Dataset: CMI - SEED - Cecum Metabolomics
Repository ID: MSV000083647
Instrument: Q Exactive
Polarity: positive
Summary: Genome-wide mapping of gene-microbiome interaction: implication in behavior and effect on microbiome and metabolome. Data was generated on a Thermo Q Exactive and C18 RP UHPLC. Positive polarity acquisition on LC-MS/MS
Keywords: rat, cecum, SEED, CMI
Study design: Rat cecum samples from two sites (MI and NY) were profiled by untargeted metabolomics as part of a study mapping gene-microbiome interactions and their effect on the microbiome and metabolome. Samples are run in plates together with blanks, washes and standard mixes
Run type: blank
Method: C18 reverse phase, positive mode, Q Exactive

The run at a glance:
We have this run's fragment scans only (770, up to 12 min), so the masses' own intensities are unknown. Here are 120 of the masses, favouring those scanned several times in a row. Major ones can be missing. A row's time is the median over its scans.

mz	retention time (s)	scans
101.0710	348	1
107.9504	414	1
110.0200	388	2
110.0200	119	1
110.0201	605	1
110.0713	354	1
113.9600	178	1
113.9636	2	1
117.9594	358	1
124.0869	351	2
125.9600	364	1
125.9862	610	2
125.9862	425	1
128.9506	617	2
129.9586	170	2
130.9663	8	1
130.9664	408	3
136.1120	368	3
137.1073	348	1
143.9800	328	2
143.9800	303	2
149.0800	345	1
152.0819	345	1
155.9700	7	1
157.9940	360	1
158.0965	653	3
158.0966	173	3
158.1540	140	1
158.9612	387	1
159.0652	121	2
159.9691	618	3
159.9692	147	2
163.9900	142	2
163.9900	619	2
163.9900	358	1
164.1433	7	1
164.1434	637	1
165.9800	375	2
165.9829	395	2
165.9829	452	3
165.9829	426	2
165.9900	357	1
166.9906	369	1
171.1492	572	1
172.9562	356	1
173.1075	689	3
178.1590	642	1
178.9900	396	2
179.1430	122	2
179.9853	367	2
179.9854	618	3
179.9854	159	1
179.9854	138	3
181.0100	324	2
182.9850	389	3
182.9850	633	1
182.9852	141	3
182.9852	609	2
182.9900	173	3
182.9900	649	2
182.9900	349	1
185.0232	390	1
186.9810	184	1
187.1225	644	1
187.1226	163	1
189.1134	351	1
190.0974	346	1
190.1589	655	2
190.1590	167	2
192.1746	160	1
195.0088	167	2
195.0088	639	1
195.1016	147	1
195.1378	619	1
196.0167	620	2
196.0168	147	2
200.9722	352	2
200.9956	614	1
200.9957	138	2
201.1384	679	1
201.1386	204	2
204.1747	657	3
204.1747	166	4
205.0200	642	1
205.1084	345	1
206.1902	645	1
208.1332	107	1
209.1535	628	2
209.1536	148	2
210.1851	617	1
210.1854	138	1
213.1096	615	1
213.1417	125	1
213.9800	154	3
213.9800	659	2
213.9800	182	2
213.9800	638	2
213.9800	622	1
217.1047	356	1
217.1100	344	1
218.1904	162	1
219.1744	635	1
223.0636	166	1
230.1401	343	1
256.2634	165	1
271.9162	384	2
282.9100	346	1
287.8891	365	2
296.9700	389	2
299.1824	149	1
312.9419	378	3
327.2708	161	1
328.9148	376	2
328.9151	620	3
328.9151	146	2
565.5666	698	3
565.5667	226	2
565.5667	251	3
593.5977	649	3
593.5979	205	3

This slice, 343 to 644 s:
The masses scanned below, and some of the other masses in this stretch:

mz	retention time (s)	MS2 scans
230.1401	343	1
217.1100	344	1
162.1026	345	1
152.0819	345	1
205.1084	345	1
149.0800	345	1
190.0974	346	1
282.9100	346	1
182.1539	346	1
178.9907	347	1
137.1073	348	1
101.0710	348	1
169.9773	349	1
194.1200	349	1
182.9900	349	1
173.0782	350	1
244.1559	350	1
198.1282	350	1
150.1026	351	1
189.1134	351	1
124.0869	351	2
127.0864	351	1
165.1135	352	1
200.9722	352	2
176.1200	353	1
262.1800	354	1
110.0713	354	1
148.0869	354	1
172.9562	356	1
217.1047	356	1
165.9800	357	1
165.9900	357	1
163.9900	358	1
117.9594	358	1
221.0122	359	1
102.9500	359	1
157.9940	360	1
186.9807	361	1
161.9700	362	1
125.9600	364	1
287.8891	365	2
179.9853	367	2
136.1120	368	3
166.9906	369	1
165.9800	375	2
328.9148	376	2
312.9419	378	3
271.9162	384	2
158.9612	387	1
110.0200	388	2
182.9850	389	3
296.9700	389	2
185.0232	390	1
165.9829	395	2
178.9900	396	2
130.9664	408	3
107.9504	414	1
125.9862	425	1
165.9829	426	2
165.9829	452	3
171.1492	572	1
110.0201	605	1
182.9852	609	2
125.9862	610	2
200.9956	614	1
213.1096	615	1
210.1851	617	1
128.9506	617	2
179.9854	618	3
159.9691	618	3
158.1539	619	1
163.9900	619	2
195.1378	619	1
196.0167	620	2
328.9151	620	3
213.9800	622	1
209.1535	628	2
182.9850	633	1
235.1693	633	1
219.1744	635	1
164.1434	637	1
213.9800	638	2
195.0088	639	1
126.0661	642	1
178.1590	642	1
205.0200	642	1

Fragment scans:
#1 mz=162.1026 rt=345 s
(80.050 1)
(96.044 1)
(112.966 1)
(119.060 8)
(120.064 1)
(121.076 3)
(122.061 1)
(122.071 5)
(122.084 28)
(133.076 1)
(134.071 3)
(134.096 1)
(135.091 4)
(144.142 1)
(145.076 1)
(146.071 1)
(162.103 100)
Fragments: 135.091 C8H11N2+, 122.071 C6H8N3+, 119.060 C7H7N2+. Likely formula C9H11N3 ([M+H]+, ion C9H12N3+).

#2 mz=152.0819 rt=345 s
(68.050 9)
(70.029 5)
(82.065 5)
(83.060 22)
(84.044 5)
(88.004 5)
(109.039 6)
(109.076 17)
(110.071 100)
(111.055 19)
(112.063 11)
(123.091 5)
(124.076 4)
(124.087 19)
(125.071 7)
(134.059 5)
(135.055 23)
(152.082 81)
Peaks explained: 135.055 C7H7N2O+, 124.087 C6H10N3+, 111.055 C5H7N2O+, 110.071 C5H8N3+, 109.076 C6H9N2+, 83.060 C4H7N2+. Ion formula C7H10N3O+; adduct and structure open.

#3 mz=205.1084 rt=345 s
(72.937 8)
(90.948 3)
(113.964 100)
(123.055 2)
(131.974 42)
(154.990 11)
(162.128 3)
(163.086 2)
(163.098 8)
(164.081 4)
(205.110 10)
Tentative composition C10H13N4O+. Another ion of the same compound would help confirm this. Much of the strong signal is not assigned to this ion.

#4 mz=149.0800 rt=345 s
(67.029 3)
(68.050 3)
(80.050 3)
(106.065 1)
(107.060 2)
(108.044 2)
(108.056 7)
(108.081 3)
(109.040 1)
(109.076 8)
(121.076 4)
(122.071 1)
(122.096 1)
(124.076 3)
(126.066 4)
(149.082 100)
Unknown.

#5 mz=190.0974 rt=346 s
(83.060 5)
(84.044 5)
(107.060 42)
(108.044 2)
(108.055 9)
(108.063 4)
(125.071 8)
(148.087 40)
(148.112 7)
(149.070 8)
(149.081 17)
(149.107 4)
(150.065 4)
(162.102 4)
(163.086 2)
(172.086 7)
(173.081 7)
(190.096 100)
Mass differences fit C2H2O to 148.087. Peaks explained: 149.070 C8H9N2O+, 148.087 C8H10N3+, 108.055 C5H6N3+, 107.060 C6H7N2+. Likely formula C10H11N3O ([M+H]+, ion C10H12N3O+).
Possible structures for C10H11N3O [M+H]+ (probability): Cc1cc(C)n2c(=O)cc(C)nc2n1 (in silico) 0.10; something else 0.90

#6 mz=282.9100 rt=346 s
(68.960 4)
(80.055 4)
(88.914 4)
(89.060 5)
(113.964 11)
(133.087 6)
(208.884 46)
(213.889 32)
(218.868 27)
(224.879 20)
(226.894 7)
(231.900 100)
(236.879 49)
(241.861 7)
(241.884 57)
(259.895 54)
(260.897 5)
Reads as inorganic or metal-containing ion.

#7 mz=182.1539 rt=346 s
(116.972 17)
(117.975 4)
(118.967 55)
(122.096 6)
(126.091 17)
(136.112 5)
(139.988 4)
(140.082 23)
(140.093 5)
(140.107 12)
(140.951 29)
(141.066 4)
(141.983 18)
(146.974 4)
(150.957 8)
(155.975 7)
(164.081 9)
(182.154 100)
Mass differences fit C3H6 to 140.107, C4H8 to 126.091. Tentative composition C11H20NO+. This scan alone may not settle the call. Much of the strong signal is not assigned to this ion.

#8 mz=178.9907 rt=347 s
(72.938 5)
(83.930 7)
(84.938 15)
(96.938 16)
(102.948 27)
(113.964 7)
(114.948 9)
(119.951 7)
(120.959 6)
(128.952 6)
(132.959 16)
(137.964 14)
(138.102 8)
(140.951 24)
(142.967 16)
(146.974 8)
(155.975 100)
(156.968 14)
Reads as inorganic or metal-containing ion.

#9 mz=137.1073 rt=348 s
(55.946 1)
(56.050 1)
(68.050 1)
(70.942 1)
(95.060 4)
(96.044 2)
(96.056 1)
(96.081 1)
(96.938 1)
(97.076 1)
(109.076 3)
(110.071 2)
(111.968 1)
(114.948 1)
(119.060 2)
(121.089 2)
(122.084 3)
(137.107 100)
Peaks explained: 109.076 C6H9N2+, 96.081 C6H10N+, 95.060 C5H7N2+. Ion formula C8H13N2+; adduct and structure open. Class: Diazines.

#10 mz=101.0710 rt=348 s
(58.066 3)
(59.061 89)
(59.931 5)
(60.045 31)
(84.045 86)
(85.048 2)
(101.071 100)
Peaks explained: 84.045 C4H6NO+, 59.061 C2H7N2+. Ion formula C4H9N2O+; adduct and structure open. Class: Carboxylic acids and derivatives.

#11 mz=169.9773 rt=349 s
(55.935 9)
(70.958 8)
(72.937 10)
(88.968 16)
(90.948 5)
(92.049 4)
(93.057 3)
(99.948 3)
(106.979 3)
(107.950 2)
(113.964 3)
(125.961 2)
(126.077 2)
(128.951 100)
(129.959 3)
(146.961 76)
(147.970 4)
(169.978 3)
Reads as inorganic or metal-containing ion.

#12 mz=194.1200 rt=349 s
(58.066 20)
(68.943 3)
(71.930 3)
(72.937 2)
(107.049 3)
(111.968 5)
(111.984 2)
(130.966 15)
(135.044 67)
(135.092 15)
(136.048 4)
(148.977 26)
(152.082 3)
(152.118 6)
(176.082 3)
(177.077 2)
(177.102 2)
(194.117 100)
Not annotated.

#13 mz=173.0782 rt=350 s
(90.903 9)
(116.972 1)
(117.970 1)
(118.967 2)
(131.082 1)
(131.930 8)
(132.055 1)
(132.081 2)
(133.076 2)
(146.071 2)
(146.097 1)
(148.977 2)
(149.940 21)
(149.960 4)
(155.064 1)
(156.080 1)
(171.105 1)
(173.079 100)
Reads as inorganic or metal-containing ion.

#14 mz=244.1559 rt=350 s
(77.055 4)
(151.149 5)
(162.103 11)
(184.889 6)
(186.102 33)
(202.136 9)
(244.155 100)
Likely formula C13H17N5 ([M+H]+, ion C13H18N5+). This scan alone may not settle the call.

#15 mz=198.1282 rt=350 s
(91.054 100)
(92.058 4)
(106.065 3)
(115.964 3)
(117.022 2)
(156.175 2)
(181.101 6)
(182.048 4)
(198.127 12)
Peaks explained: 181.101 C14H13+, 91.054 C7H7+. Ion formula C14H16N+; adduct and structure open. Class: Benzene and substituted derivatives.

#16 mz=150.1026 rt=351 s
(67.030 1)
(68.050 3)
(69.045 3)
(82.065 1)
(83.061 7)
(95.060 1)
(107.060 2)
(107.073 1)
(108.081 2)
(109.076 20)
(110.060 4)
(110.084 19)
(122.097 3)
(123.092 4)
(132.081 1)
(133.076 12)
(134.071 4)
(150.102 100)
Assigned product ions: 133.076 C8H9N2+, 123.092 C7H11N2+, 109.076 C6H9N2+, 83.061 C4H7N2+. Ion formula C8H12N3+; adduct and structure open.

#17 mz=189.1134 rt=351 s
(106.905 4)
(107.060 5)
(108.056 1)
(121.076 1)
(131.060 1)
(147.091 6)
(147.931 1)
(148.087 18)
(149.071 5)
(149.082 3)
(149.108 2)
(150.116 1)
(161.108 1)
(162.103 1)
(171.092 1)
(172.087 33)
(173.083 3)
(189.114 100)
Peaks explained: 172.087 C10H10N3+, 148.087 C8H10N3+, 147.091 C9H11N2+, 107.060 C6H7N2+. Ion formula C10H13N4+; adduct and structure open.

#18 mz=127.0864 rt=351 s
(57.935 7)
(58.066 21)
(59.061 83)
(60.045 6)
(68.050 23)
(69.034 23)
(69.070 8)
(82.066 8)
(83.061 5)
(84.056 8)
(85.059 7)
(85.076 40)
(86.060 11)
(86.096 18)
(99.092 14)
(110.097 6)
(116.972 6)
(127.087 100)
Fragment formulas: 85.076 C4H9N2+, 59.061 C2H7N2+. Likely formula C6H10N2O ([M+H]+, ion C6H11N2O+).
Possible structures for C6H10N2O [M+H]+ (probability): 2,4-dimethyl-4,5-dihydro-1H-pyrimidin-6-one, CC1=NC(C)CC(=O)N1 0.45; 2-methyl-1,4,5,6-tetrahydro-1,3-diazepin-7-one, CC1=NCCCC(=O)N1 0.06; something else 0.49

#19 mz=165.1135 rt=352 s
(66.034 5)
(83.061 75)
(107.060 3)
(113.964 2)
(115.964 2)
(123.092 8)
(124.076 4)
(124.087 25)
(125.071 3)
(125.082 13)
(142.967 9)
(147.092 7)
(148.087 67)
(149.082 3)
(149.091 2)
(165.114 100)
Fragment formulas: 148.087 C8H10N3+, 83.061 C4H7N2+. Ion formula C8H13N4+; adduct and structure open.

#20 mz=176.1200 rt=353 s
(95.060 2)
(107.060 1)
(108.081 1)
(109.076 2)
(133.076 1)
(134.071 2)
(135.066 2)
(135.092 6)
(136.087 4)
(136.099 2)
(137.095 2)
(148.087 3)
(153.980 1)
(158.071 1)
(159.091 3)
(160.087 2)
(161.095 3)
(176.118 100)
Assigned ions: 148.087 C8H10N3+, 136.087 C7H10N3+, 135.092 C8H11N2+. Ion formula C10H14N3+; adduct and structure open.

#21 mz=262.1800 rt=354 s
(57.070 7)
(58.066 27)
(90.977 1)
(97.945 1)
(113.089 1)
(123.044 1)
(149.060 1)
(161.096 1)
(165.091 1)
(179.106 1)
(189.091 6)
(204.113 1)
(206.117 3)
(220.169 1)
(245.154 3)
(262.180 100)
Fragment formulas: 245.154 C16H21O2+, 206.117 C12H16NO2+, 189.091 C12H13O2+, 58.066 C3H8N+, 57.070 C4H9+. Ion formula C16H24NO2+; adduct and structure open.

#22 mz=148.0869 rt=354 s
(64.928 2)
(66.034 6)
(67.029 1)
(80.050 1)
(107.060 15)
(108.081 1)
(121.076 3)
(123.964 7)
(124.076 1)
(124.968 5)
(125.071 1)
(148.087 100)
Fragment formulas: 121.076 C7H9N2+, 107.060 C6H7N2+, 80.050 C5H6N+, 66.034 C4H4N+. Ion formula C8H10N3+; adduct and structure open.

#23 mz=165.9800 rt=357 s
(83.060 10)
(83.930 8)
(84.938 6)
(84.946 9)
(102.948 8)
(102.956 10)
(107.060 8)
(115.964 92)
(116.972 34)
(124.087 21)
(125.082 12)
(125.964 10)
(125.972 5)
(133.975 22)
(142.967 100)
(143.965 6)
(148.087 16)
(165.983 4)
Reads as inorganic or metal-containing ion.

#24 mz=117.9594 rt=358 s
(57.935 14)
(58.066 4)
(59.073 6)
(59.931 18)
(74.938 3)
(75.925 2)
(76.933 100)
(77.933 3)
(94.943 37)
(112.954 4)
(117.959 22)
Reads as inorganic or metal-containing ion.

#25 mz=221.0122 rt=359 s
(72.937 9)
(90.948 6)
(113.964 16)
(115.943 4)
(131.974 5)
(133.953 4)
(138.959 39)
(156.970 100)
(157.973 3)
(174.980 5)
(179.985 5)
Reads as inorganic or metal-containing ion.

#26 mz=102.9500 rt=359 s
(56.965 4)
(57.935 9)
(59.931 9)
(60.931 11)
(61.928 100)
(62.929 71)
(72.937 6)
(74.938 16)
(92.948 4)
Reads as inorganic or metal-containing ion.

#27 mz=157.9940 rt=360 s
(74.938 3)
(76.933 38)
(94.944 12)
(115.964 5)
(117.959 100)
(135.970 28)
Reads as inorganic or metal-containing ion.

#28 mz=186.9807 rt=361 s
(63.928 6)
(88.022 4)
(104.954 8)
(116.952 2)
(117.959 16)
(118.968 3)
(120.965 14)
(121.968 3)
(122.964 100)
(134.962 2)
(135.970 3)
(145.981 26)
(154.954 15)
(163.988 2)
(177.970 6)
Reads as inorganic or metal-containing ion.

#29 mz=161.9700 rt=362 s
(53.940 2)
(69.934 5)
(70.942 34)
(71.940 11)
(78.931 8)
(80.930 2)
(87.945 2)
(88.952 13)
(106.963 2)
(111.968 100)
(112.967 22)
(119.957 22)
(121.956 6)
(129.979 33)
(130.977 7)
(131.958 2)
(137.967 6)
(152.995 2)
Reads as inorganic or metal-containing ion.

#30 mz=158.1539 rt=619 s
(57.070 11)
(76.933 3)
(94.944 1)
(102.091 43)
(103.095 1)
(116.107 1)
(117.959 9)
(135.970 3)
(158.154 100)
Fragments: 102.091 C5H12NO+, 57.070 C4H9+. Likely formula C9H19NO ([M+H]+, ion C9H20NO+).

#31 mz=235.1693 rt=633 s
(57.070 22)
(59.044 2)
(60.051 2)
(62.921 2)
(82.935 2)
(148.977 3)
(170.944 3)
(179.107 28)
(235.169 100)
Fragment formulas: 179.107 C11H15O2+, 57.070 C4H9+. Likely formula C15H22O2 ([M+H]+, ion C15H23O2+).
Possible structures for C15H22O2 [M+H]+ (probability): 3,5-Ditert-butyl-4-hydroxybenzaldehyde, CC(C)(C)c1cc(C=O)cc(C(C)(C)C)c1O 0.45; 3,5-Di-tert-butylsalicylaldehyde, CC(C)(C)c1cc(C=O)c(O)c(C(C)(C)C)c1 0.07; 1-(4-butoxyphenyl)pentan-1-one, CCCCOc1ccc(C(=O)CCCC)cc1 0.04; something else 0.44

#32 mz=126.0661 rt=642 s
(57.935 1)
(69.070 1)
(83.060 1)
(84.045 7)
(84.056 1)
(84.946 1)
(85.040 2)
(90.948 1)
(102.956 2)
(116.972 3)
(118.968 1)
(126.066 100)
Fragment formulas: 85.040 C3H5N2O+, 84.056 C3H6N3+, 84.045 C4H6NO+, 83.060 C4H7N2+. Ion formula C5H8N3O+; adduct and structure open.

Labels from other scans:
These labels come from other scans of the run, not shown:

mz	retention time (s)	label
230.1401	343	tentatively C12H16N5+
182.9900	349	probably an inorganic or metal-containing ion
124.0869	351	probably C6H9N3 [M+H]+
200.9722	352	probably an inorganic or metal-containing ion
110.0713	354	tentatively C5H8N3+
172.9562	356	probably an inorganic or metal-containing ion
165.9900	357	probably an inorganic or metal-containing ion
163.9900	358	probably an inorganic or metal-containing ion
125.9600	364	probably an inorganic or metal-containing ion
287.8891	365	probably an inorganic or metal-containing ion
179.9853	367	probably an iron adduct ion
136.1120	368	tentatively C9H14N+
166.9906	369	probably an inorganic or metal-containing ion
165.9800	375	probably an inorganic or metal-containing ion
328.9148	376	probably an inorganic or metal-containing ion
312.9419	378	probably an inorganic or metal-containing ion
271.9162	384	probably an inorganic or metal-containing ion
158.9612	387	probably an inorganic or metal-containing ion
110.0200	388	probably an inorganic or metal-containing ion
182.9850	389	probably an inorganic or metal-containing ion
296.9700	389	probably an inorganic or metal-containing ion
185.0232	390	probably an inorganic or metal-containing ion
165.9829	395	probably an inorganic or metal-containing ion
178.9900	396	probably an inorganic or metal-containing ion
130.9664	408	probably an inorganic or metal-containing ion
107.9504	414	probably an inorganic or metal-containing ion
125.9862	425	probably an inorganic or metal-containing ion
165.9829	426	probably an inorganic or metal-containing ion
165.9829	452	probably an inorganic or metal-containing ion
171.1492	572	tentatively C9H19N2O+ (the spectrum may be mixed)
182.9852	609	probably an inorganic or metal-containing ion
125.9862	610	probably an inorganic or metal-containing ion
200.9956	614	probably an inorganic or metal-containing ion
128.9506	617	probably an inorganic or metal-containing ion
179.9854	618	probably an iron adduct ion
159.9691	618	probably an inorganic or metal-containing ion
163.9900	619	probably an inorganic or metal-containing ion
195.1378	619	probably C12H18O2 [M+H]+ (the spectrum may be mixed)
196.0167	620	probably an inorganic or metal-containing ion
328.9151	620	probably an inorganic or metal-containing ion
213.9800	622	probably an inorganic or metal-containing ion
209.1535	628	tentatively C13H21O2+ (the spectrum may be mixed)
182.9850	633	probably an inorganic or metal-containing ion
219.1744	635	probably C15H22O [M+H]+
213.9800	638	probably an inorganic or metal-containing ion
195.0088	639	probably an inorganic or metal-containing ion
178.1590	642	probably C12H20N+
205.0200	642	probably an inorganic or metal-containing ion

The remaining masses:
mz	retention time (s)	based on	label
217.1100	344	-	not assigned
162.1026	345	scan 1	probably C9H11N3 [M+H]+
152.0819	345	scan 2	C7H10N3O+
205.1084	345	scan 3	tentatively C10H13N4O+ (the spectrum may be mixed)
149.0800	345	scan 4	not assigned
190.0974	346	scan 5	probably C10H11N3O [M+H]+
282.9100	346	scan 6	probably an inorganic or metal-containing ion
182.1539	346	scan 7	tentatively C11H20NO+ (the spectrum may be mixed)
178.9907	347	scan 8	probably an inorganic or metal-containing ion
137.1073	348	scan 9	C8H13N2+
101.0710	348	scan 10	C4H9N2O+
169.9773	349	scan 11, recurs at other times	probably an inorganic or metal-containing ion (perhaps background, or a peak's tail)
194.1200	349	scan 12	not assigned
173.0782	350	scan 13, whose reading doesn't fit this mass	not assigned
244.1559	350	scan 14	probably C13H17N5 [M+H]+
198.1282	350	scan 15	C14H16N+
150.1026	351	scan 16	C8H12N3+
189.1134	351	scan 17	C10H13N4+
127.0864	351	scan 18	probably C6H10N2O [M+H]+
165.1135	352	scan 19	C8H13N4+
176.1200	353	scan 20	C10H14N3+
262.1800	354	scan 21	C16H24NO2+
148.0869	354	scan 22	C8H10N3+
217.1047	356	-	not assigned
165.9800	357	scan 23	probably an inorganic or metal-containing ion
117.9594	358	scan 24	probably an inorganic or metal-containing ion
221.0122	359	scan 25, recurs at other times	probably an inorganic or metal-containing ion (perhaps background, or a peak's tail)
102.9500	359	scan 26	probably an inorganic or metal-containing ion
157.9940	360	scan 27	probably an inorganic or metal-containing ion
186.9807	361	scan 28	probably an inorganic or metal-containing ion
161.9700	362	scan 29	probably an inorganic or metal-containing ion
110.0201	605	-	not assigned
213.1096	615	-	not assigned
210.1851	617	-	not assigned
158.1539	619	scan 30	probably C9H19NO [M+H]+
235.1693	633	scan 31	probably C15H22O2 [M+H]+
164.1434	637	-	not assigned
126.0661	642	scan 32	C5H8N3O+